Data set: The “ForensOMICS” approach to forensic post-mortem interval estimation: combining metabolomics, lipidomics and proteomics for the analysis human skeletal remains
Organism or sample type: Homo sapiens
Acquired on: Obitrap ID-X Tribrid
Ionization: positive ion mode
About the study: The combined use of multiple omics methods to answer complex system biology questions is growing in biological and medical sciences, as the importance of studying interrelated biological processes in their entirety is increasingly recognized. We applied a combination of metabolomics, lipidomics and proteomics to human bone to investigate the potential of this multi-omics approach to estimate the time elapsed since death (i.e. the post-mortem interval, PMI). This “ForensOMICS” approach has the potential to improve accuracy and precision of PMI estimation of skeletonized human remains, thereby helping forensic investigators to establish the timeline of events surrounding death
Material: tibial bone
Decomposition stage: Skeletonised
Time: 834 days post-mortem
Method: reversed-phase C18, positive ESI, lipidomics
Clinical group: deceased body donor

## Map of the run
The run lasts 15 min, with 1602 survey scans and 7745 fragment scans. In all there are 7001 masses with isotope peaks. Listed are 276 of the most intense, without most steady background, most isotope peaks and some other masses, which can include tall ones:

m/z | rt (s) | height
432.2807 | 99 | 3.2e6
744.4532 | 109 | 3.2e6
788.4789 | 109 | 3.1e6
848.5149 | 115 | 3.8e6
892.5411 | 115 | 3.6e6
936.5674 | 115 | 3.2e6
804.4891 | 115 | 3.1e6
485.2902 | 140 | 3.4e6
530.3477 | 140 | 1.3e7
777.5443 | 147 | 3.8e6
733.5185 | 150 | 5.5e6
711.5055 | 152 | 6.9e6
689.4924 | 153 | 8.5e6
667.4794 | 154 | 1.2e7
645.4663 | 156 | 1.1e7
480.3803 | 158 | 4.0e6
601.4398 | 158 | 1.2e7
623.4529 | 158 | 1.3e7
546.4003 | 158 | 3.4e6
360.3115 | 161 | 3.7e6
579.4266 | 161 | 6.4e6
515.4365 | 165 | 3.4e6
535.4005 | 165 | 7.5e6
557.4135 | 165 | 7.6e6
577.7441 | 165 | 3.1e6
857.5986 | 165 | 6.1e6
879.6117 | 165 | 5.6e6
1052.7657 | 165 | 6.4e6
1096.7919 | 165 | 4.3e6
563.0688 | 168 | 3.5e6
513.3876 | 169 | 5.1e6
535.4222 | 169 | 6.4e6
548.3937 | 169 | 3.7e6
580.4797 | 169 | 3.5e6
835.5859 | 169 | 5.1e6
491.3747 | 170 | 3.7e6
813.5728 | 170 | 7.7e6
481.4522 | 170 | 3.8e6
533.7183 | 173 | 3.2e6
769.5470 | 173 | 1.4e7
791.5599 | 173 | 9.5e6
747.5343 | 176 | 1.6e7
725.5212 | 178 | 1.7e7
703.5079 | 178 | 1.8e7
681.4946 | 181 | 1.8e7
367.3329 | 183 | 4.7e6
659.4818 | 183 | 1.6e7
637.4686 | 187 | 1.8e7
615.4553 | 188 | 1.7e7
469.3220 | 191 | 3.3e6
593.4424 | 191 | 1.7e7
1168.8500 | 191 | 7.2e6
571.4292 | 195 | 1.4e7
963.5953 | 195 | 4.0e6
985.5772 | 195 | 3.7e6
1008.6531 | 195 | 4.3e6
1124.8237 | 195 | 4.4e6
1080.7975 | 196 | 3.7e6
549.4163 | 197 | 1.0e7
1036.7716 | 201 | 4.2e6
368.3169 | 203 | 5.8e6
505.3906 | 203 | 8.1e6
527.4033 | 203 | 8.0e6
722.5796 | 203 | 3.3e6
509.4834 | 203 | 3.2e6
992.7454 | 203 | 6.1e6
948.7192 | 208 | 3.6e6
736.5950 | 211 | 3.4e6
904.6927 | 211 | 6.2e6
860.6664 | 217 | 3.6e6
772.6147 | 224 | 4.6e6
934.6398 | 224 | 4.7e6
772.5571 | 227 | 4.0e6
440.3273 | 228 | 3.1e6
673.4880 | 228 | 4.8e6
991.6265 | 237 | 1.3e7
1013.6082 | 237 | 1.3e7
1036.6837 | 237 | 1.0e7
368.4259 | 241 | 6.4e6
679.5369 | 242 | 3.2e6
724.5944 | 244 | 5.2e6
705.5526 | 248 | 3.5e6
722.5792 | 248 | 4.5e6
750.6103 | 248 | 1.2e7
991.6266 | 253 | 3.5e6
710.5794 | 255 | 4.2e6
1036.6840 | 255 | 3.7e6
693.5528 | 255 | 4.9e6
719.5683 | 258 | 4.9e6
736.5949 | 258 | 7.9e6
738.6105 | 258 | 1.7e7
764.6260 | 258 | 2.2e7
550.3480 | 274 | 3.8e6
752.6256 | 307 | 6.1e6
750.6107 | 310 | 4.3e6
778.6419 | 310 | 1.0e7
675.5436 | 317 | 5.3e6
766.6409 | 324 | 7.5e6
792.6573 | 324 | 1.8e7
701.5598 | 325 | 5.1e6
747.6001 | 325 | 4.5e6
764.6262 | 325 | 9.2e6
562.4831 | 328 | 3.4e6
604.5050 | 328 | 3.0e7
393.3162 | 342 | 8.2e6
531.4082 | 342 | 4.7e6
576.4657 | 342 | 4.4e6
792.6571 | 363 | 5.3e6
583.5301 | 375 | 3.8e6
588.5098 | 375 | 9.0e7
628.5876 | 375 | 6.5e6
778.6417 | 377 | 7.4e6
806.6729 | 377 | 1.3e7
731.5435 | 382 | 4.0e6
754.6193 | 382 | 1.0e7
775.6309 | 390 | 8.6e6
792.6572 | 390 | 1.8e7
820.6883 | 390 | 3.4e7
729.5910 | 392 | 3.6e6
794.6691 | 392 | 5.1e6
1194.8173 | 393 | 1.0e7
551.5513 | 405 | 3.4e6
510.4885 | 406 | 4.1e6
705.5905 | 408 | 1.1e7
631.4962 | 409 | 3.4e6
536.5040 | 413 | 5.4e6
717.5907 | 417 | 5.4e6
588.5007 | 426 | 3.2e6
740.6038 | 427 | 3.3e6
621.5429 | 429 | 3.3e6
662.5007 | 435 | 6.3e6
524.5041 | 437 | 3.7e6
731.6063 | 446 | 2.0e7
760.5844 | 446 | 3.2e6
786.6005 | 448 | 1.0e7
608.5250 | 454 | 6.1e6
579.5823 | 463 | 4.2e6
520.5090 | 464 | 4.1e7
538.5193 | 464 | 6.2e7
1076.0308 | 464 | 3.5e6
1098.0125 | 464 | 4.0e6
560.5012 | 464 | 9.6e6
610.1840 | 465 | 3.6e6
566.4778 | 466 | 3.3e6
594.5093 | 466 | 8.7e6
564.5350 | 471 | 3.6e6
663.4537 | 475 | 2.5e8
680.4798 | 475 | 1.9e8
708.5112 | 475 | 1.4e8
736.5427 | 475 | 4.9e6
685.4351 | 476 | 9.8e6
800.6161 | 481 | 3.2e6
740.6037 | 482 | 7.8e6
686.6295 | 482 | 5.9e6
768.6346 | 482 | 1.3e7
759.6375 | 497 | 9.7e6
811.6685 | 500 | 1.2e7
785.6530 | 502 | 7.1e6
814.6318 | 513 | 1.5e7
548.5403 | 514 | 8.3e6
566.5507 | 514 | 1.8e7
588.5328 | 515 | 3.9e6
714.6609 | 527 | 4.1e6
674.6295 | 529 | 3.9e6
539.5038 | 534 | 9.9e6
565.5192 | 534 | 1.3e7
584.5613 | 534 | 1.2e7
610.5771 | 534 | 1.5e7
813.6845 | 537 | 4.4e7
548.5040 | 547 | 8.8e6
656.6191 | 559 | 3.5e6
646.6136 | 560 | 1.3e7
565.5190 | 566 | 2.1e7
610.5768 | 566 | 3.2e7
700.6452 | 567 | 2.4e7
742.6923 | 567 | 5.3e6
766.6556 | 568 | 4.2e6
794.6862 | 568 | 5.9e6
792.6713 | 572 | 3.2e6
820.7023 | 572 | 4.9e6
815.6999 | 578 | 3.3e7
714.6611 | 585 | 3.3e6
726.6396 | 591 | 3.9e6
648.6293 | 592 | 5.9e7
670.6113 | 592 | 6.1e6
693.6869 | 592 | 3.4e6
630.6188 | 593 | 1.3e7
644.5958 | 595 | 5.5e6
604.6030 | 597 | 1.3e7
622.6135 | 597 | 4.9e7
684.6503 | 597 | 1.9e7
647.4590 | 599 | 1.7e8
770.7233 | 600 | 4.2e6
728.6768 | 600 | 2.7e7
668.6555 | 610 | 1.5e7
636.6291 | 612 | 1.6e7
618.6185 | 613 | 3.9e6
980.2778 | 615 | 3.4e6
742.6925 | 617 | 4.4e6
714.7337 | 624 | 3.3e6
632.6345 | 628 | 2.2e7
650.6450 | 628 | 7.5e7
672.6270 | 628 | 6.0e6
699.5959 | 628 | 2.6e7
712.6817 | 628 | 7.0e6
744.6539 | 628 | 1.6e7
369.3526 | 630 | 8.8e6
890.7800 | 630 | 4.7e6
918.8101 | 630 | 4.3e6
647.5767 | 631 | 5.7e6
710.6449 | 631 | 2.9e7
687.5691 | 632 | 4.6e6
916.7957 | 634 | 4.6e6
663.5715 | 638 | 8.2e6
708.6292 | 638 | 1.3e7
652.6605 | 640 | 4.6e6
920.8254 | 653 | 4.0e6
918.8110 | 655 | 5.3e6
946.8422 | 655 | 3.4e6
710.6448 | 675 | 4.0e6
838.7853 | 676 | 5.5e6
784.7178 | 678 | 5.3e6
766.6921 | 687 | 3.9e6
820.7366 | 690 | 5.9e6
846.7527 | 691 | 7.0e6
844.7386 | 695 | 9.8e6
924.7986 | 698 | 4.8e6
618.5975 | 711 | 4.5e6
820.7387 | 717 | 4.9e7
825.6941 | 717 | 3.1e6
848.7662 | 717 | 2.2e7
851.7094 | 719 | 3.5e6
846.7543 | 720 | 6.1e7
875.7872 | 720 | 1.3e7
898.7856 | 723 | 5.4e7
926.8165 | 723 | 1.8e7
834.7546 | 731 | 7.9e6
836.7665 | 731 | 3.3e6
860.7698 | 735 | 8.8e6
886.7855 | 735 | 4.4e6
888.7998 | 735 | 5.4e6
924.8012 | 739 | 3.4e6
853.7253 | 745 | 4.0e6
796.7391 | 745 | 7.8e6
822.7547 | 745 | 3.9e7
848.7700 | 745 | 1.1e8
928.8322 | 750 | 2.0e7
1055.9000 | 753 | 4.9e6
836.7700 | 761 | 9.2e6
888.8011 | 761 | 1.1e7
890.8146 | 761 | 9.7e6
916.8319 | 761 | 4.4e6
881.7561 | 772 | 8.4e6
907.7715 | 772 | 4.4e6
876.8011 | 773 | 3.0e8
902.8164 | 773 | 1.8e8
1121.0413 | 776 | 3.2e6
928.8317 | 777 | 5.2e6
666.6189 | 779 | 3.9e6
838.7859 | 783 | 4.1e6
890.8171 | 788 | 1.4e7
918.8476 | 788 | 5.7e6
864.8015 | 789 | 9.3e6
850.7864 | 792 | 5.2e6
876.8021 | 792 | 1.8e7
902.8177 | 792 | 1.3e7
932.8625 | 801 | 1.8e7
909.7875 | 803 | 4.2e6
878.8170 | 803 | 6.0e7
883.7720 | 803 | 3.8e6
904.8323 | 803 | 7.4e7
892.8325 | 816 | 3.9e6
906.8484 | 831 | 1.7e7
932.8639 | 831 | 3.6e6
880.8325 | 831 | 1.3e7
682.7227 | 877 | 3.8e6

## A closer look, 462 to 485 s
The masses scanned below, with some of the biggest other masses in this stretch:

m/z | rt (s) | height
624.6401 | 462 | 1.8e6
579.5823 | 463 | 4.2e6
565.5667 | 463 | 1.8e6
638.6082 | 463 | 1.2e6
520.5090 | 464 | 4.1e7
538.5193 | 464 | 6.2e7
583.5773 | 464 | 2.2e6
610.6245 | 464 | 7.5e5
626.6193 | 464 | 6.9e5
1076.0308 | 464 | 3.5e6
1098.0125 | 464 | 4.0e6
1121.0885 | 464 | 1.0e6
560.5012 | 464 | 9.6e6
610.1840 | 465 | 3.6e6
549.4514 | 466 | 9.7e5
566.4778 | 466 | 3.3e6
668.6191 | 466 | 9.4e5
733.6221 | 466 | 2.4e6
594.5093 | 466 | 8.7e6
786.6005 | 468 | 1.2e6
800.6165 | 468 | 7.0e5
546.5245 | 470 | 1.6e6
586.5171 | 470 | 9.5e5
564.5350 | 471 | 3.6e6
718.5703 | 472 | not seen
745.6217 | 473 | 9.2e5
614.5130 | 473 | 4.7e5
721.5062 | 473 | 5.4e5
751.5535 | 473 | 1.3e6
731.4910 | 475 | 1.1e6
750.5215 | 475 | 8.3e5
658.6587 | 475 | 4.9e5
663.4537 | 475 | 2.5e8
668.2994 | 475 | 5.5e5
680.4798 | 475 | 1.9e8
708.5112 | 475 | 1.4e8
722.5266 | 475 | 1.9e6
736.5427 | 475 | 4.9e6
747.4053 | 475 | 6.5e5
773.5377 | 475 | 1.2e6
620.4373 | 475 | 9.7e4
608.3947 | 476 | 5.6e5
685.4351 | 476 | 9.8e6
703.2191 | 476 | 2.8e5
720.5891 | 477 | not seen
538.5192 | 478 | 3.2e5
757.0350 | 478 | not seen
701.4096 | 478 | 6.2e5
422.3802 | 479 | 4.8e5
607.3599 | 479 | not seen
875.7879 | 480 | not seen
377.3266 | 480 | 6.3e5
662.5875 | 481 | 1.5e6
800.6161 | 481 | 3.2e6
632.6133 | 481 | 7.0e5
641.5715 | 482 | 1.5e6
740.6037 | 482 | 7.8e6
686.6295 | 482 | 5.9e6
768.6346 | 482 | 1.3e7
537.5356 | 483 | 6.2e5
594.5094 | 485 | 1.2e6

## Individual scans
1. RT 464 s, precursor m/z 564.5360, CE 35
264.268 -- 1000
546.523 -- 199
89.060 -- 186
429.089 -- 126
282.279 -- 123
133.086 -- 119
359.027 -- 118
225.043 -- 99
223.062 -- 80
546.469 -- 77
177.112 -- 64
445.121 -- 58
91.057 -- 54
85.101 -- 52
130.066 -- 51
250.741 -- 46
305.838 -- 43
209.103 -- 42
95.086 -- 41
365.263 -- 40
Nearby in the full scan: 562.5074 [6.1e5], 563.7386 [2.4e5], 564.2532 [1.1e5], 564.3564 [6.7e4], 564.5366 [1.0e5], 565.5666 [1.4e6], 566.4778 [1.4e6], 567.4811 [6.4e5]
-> Likely formula C36H69NO3 ([M+H]+, ion C36H70NO3+). Likely class: Sphingolipids.
Fragment ions: 546.523: C36H68NO2+ (H2O lost) | 282.279: C18H36NO+ | 264.268: C18H34N+ | 130.066: C9H8N+ | 95.086: C7H11+ | 85.101: C6H13+

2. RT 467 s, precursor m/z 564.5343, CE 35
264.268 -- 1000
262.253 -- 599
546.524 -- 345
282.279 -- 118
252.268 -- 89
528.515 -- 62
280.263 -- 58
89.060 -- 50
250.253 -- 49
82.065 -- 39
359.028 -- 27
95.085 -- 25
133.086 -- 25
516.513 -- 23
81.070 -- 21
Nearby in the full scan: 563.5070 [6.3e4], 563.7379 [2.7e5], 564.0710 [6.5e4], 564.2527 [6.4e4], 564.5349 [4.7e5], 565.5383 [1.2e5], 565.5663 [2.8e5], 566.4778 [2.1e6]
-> Cer 36:2;O2, C36H69NO3, [M+H]+; ceramide by its class-specific fragments. Sum composition; the individual chains are not resolved.
Fragment ions: 546.524: C36H68NO2+ (H2O lost) | 528.515: C36H66NO+ (2 H2O lost) | 282.279: C18H36NO+ | 280.263: C18H34NO+ | 264.268: C18H34N+ | 262.253: C18H32N+ | 252.268: C17H34N+ | 250.253: C17H32N+

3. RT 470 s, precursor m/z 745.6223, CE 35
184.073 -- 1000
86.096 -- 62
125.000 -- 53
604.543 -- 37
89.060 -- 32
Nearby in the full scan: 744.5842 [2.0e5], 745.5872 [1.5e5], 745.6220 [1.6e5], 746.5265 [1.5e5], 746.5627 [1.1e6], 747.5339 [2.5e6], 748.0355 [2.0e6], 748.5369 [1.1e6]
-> SM 37:1;O2, C42H85N2O6P, [M+H]+; sphingomyelin by its class-specific fragments.
Fragment ions: 184.073: C5H15NO4P+ | 125.000: C2H6O4P+ | 86.096: C5H12N+

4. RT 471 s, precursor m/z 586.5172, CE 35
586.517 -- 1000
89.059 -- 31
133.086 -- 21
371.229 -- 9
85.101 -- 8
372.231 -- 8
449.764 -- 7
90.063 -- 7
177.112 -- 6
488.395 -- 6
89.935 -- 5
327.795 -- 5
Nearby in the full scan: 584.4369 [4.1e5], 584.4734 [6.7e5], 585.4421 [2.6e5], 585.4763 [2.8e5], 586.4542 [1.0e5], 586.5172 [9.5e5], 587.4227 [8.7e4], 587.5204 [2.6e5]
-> Appears at about the same time as scan 2, and the two masses fit one molecule, C36H69NO3, as [M+H]+ there and [M+Na]+ here. Lipid Cer 36:2;O2 (C36H69NO3, [M+Na]+); chains and positions are not fixed. Another ion of the same compound would help confirm this.
Fragment ions: 586.517: C36H69NNaO3+ (precursor) | 85.101: C6H13+

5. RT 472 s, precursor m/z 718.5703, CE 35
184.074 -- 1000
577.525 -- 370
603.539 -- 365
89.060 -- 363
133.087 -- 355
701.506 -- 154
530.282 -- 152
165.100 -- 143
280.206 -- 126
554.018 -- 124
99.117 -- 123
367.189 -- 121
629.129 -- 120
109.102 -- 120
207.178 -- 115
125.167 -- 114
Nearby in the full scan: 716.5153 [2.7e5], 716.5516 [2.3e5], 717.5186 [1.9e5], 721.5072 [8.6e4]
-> Small ions: 109.102 C8H13+, 99.117 C7H15+, 89.060 C4H9O2+. No confident formula. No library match.

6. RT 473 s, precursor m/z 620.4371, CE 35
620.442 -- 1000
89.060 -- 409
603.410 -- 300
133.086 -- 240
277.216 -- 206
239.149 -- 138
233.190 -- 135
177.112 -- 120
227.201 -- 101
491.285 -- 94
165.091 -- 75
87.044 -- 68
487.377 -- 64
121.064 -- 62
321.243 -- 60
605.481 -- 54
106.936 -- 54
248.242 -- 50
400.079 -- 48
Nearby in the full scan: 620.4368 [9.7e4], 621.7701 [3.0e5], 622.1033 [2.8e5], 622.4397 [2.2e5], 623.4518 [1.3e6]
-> Losses from the precursor: NH3 to 603.410. Small ions: 121.064 C8H9O+, 89.060 C4H9O2+, 87.044 C4H7O2+. No confident formula. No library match.

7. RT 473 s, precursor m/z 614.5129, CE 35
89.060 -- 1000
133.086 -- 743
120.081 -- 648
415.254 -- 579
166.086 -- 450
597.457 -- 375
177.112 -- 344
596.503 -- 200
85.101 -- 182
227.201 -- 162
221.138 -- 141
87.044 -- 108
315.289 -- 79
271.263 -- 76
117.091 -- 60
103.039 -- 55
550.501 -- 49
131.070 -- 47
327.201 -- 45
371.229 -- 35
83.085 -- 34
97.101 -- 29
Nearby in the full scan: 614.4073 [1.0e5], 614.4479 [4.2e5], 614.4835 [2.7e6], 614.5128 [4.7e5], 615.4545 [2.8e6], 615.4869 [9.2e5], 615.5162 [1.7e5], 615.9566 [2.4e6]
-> Small ions: 120.081 C8H10N+, 117.091 C6H13O2+, 103.039 C4H7O3+, 89.060 C4H9O2+, 87.044 C4H7O2+, 85.101 C6H13+. No confident formula. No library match. The spectrum may be mixed.

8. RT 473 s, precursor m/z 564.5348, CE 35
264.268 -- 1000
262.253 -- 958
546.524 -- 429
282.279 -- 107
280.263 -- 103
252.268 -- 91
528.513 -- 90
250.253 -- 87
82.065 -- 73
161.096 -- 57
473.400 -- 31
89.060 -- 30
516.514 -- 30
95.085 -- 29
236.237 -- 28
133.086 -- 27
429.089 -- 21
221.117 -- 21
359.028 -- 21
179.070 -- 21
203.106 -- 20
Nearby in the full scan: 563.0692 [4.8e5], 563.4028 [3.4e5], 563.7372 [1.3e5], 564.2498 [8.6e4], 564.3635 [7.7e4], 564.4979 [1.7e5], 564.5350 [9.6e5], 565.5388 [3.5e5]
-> [M+H]+ of Cer 36:2;O2, C36H69NO3 (rule-based lipid annotation). Sum composition; the individual chains are not resolved.
Fragment ions: 546.524: C36H68NO2+ (H2O lost) | 528.513: C36H66NO+ (2 H2O lost) | 282.279: C18H36NO+ | 280.263: C18H34NO+ | 264.268: C18H34N+ | 262.253: C18H32N+ | 252.268: C17H34N+ | 250.253: C17H32N+ | 161.096: C11H13O+ | 82.065: C5H8N+

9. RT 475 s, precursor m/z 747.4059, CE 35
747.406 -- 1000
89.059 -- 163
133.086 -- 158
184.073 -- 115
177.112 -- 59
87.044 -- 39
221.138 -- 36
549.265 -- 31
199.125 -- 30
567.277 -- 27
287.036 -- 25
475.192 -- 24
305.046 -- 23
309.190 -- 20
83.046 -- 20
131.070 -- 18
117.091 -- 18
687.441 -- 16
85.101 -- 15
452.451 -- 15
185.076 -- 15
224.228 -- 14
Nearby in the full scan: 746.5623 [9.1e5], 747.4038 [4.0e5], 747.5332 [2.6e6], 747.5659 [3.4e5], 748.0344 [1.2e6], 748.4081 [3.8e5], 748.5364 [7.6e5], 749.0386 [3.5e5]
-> Small ions: 131.070 C6H11O3+, 117.091 C6H13O2+, 89.059 C4H9O2+, 87.044 C4H7O2+, 85.101 C6H13+. No confident formula. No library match. The spectrum may be mixed.

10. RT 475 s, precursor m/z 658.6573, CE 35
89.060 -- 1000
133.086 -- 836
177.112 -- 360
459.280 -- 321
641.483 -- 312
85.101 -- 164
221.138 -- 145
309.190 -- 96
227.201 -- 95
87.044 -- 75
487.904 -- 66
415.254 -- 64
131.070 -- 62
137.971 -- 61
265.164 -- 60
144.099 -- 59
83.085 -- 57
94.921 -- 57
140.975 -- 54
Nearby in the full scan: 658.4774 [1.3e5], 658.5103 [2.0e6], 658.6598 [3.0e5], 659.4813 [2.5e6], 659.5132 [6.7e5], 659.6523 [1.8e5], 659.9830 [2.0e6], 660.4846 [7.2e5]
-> Small ions: 131.070 C6H11O3+, 89.060 C4H9O2+, 87.044 C4H7O2+, 85.101 C6H13+, 83.085 C6H11+. No confident formula. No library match. The spectrum may be mixed.

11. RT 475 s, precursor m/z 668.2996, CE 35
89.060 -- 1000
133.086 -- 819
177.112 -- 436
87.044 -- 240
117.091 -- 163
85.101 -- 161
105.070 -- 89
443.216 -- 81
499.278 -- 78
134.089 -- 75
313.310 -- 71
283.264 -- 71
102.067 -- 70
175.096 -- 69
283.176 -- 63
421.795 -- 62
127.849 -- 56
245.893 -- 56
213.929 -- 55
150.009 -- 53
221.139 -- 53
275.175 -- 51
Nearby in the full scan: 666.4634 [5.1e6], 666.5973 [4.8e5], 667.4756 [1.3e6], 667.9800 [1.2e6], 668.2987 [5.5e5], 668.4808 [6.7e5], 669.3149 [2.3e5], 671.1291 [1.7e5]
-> Small ions: 117.091 C6H13O2+, 105.070 C8H9+, 89.060 C4H9O2+, 87.044 C4H7O2+, 85.101 C6H13+. No confident formula. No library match. The spectrum may be mixed.

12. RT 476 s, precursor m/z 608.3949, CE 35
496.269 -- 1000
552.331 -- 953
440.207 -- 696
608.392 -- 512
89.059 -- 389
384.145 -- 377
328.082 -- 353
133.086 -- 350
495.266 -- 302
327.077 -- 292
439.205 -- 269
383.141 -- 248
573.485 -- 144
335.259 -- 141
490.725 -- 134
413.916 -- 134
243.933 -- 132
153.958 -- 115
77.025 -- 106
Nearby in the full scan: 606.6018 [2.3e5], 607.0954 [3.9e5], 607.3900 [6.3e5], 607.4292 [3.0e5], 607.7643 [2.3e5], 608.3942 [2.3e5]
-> Tentative composition C38H56O4P+. What was isolated is the M+1 isotope of that ion. The spectrum may be mixed.

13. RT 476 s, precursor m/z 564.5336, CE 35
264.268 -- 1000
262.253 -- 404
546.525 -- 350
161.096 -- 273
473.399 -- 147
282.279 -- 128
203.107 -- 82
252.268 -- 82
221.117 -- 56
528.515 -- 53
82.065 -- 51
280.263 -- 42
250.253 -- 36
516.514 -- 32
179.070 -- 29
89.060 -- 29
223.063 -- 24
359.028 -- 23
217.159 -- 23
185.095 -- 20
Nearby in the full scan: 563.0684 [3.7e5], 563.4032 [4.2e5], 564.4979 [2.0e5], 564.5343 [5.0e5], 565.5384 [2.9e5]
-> [M+H]+ of Cer 36:2;O2, C36H69NO3 (rule-based lipid annotation).
Fragment ions: 546.525: C36H68NO2+ (H2O lost) | 528.515: C36H66NO+ (2 H2O lost) | 282.279: C18H36NO+ | 280.263: C18H34NO+ | 264.268: C18H34N+ | 262.253: C18H32N+ | 252.268: C17H34N+ | 161.096: C11H13O+ | 82.065: C5H8N+

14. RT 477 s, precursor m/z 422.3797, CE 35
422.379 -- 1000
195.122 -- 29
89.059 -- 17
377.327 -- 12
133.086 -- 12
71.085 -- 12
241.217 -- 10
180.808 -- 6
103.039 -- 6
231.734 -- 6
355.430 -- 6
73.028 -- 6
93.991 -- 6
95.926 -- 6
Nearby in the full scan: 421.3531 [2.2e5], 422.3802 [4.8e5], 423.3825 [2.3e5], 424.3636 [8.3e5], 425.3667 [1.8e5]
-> Small ions: 103.039 C4H7O3+, 89.059 C4H9O2+, 73.028 C3H5O2+, 71.085 C5H11+. No confident formula. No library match.

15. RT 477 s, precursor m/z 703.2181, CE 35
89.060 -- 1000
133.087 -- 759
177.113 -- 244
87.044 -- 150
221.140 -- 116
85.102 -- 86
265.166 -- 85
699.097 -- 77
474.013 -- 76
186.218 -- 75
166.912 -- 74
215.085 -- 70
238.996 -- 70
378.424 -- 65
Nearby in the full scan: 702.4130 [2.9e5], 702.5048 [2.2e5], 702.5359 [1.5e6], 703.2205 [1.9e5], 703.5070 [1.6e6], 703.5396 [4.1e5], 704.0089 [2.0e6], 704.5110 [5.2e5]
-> Small ions: 89.060 C4H9O2+, 87.044 C4H7O2+, 85.102 C6H13+. No confident formula. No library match. The spectrum may be mixed.

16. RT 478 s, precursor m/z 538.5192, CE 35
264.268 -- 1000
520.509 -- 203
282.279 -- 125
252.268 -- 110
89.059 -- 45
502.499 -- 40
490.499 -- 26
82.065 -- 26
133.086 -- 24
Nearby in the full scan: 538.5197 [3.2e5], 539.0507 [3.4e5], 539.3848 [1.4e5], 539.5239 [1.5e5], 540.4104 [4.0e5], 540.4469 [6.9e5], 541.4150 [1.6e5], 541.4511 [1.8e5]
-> Cer 18:1;O2/16:0, C34H67NO3, [M+H]+ (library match).
Fragment ions: 520.509: C34H66NO2+ (H2O lost) | 502.499: C34H64NO+ (2 H2O lost) | 490.499: C33H64NO+ (CH4O2 lost) | 282.279: C18H36NO+ | 264.268: C18H34N+ | 252.268: C17H34N+

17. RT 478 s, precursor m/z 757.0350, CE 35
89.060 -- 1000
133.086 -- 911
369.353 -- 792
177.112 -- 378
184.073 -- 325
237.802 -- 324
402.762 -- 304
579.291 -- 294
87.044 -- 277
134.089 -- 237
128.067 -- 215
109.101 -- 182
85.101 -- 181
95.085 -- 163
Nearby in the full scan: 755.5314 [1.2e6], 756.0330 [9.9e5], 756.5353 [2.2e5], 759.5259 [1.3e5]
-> Small ions: 109.101 C8H13+, 95.085 C7H11+, 89.060 C4H9O2+, 87.044 C4H7O2+, 85.101 C6H13+. No confident formula. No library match.

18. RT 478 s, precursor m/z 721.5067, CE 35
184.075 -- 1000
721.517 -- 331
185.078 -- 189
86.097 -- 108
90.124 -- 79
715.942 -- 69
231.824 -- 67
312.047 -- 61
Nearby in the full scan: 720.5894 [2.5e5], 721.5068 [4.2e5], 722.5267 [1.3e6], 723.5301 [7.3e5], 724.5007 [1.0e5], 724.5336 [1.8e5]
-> Tentative composition C44H70N2O4P+. Another ion of the same compound would help confirm this.
Fragment ions: 86.097: C5H12N+

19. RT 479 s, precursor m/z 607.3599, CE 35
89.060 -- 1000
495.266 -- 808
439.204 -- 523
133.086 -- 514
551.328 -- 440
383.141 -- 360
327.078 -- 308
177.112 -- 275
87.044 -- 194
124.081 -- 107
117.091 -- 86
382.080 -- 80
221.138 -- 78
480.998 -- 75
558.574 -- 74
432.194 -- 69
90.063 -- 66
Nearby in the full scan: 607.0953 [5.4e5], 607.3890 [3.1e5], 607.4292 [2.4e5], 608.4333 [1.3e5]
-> Small ions: 117.091 C6H13O2+, 89.060 C4H9O2+, 87.044 C4H7O2+. No confident formula. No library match.

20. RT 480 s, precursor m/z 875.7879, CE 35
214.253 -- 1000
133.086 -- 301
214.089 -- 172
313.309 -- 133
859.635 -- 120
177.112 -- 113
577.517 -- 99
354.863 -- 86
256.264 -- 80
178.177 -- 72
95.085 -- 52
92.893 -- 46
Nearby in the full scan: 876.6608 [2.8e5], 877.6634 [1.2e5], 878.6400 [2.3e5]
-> Small ions: 95.085 C7H11+. No confident formula. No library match.

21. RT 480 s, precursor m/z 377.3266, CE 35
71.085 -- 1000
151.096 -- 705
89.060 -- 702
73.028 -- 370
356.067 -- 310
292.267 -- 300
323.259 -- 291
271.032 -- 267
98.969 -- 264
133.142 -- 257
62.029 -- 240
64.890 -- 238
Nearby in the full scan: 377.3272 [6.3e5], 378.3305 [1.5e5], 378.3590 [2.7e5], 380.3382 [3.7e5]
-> Tentative composition C21H45O5+.
Ranked candidates for C21H44O5 [M+H]+: 2-[2-[2-(2-tridecoxyethoxy)ethoxy]ethoxy]ethanol, CCCCCCCCCCCCCOCCOCCOCCOCCO 0.13 | 3-(2-methoxy-3-tetradecoxypropoxy)propane-1,2-diol, CCCCCCCCCCCCCCOCC(COCC(O)CO)OC 0.05 | 2-[2-(2-hydroxyethoxy)ethoxy]-1-pentadecoxyethanol, CCCCCCCCCCCCCCCOC(O)COCCOCCO 0.04 | 2-[2-[2-(2-tridecan-6-yloxyethoxy)ethoxy]ethoxy]ethanol, CCCCCCCC(CCCCC)OCCOCCOCCOCCO 0.04 | 2-[2-[2-[2-(11-methyldodecoxy)ethoxy]ethoxy]ethoxy]ethanol, CC(C)CCCCCCCCCCOCCOCCOCCOCCO 0.04 | something else 0.70
Fragment ions: 151.096: C6H15O4+ | 73.028: C3H5O2+ | 71.085: C5H11+

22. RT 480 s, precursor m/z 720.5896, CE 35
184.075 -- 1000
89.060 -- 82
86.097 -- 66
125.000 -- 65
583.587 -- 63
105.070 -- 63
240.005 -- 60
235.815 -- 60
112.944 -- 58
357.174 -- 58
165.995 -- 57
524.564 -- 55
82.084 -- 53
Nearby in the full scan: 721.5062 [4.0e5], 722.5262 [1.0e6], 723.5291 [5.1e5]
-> ether phosphatidylcholine; PC O-32:0; C40H82NO7P; [M+H]+.
Fragment ions: 125.000: C2H6O4P+ | 105.070: C8H9+ | 86.097: C5H12N+

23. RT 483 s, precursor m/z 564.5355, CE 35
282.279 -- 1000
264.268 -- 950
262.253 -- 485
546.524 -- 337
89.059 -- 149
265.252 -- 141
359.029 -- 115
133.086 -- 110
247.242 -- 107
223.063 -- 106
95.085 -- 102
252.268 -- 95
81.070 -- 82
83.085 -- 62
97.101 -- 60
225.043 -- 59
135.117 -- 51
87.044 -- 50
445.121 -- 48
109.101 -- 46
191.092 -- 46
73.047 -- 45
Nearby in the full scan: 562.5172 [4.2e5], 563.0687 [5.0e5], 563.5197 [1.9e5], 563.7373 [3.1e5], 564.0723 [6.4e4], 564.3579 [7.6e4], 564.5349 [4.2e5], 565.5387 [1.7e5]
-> [M+H]+ of Cer 36:2;O2, C36H69NO3 (rule-based lipid annotation).
Fragment ions: 546.524: C36H68NO2+ (H2O lost) | 282.279: C18H36NO+ | 265.252: C18H33O+ | 264.268: C18H34N+ | 262.253: C18H32N+ | 252.268: C17H34N+ | 247.242: C18H31+ | 135.117: C10H15+ | 109.101: C8H13+ | 97.101: C7H13+ | 95.085: C7H11+ | 87.044: C4H7O2+ | 83.085: C6H11+ | 81.070: C6H9+

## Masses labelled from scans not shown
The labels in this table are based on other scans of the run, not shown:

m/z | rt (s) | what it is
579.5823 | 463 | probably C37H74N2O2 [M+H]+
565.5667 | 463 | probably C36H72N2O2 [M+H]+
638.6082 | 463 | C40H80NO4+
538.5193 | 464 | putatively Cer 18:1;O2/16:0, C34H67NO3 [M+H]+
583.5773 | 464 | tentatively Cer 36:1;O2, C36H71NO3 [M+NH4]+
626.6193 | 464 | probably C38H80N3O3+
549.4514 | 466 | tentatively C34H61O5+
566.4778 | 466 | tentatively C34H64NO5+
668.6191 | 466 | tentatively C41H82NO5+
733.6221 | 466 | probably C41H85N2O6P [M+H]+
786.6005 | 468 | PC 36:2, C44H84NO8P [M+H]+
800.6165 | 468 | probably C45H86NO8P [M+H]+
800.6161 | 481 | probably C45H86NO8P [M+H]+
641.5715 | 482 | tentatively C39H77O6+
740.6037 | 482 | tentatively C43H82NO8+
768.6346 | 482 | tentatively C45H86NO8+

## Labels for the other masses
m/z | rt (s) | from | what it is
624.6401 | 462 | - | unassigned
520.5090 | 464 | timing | probably [M+H-H2O]+ of the molecule that gives 538.5193 (putatively Cer 18:1;O2/16:0)
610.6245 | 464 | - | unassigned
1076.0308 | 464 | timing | probably [2M+H]+ of the molecule that gives 538.5193 (putatively Cer 18:1;O2/16:0)
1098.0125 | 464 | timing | probably [2M+Na]+ of the molecule that gives 538.5193 (putatively Cer 18:1;O2/16:0)
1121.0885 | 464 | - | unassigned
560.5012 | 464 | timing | probably [M+Na]+ of the molecule that gives 538.5193 (putatively Cer 18:1;O2/16:0)
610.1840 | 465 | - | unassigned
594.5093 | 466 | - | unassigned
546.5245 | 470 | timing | probably [M+H-H2O]+ of the molecule that gives 564.5350 (Cer 36:2;O2)
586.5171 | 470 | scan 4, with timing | probably [M+Na]+ of the molecule that gives 564.5350 (Cer 36:2;O2)
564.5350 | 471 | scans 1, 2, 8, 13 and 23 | Cer 36:2;O2, C36H69NO3 [M+H]+
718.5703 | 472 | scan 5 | unassigned
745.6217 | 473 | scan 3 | SM 37:1;O2, C42H85N2O6P [M+H]+
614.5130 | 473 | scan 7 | unassigned
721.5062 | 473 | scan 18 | tentatively C44H70N2O4P+
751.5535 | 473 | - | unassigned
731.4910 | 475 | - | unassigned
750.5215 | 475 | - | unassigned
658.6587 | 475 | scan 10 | unassigned
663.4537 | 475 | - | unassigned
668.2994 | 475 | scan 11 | unassigned
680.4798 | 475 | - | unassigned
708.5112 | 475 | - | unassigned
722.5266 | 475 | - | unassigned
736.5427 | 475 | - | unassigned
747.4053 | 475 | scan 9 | unassigned
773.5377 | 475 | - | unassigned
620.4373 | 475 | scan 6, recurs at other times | unassigned (perhaps background, or a peak's tail)
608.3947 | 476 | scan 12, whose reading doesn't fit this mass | unassigned
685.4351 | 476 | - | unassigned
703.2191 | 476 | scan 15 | unassigned
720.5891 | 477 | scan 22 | PC O-32:0, C40H82NO7P [M+H]+ (not in the survey scan, so doubtful)
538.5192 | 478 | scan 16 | putatively Cer 18:1;O2/16:0, C34H67NO3 [M+H]+
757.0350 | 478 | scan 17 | unassigned
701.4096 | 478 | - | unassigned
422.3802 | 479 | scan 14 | unassigned
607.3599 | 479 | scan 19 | unassigned
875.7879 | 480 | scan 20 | unassigned
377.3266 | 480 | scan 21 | tentatively C21H45O5+
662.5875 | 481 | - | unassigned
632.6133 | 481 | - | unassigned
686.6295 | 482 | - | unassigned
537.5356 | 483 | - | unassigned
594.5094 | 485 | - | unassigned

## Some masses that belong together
- At 464 s, 5 masses probably come from one molecule, putatively Cer 18:1;O2/16:0 (C34H67NO3): 538.5193 [M+H]+, 560.5012 [M+Na]+, 520.5090 [M+H-H2O]+, 1076.0308 [2M+H]+ and 1098.0125 [2M+Na]+.
- At 471 s, 3 masses probably come from one molecule, Cer 36:2;O2 (C36H69NO3): 564.5350 [M+H]+, 586.5171 [M+Na]+ and 546.5245 [M+H-H2O]+.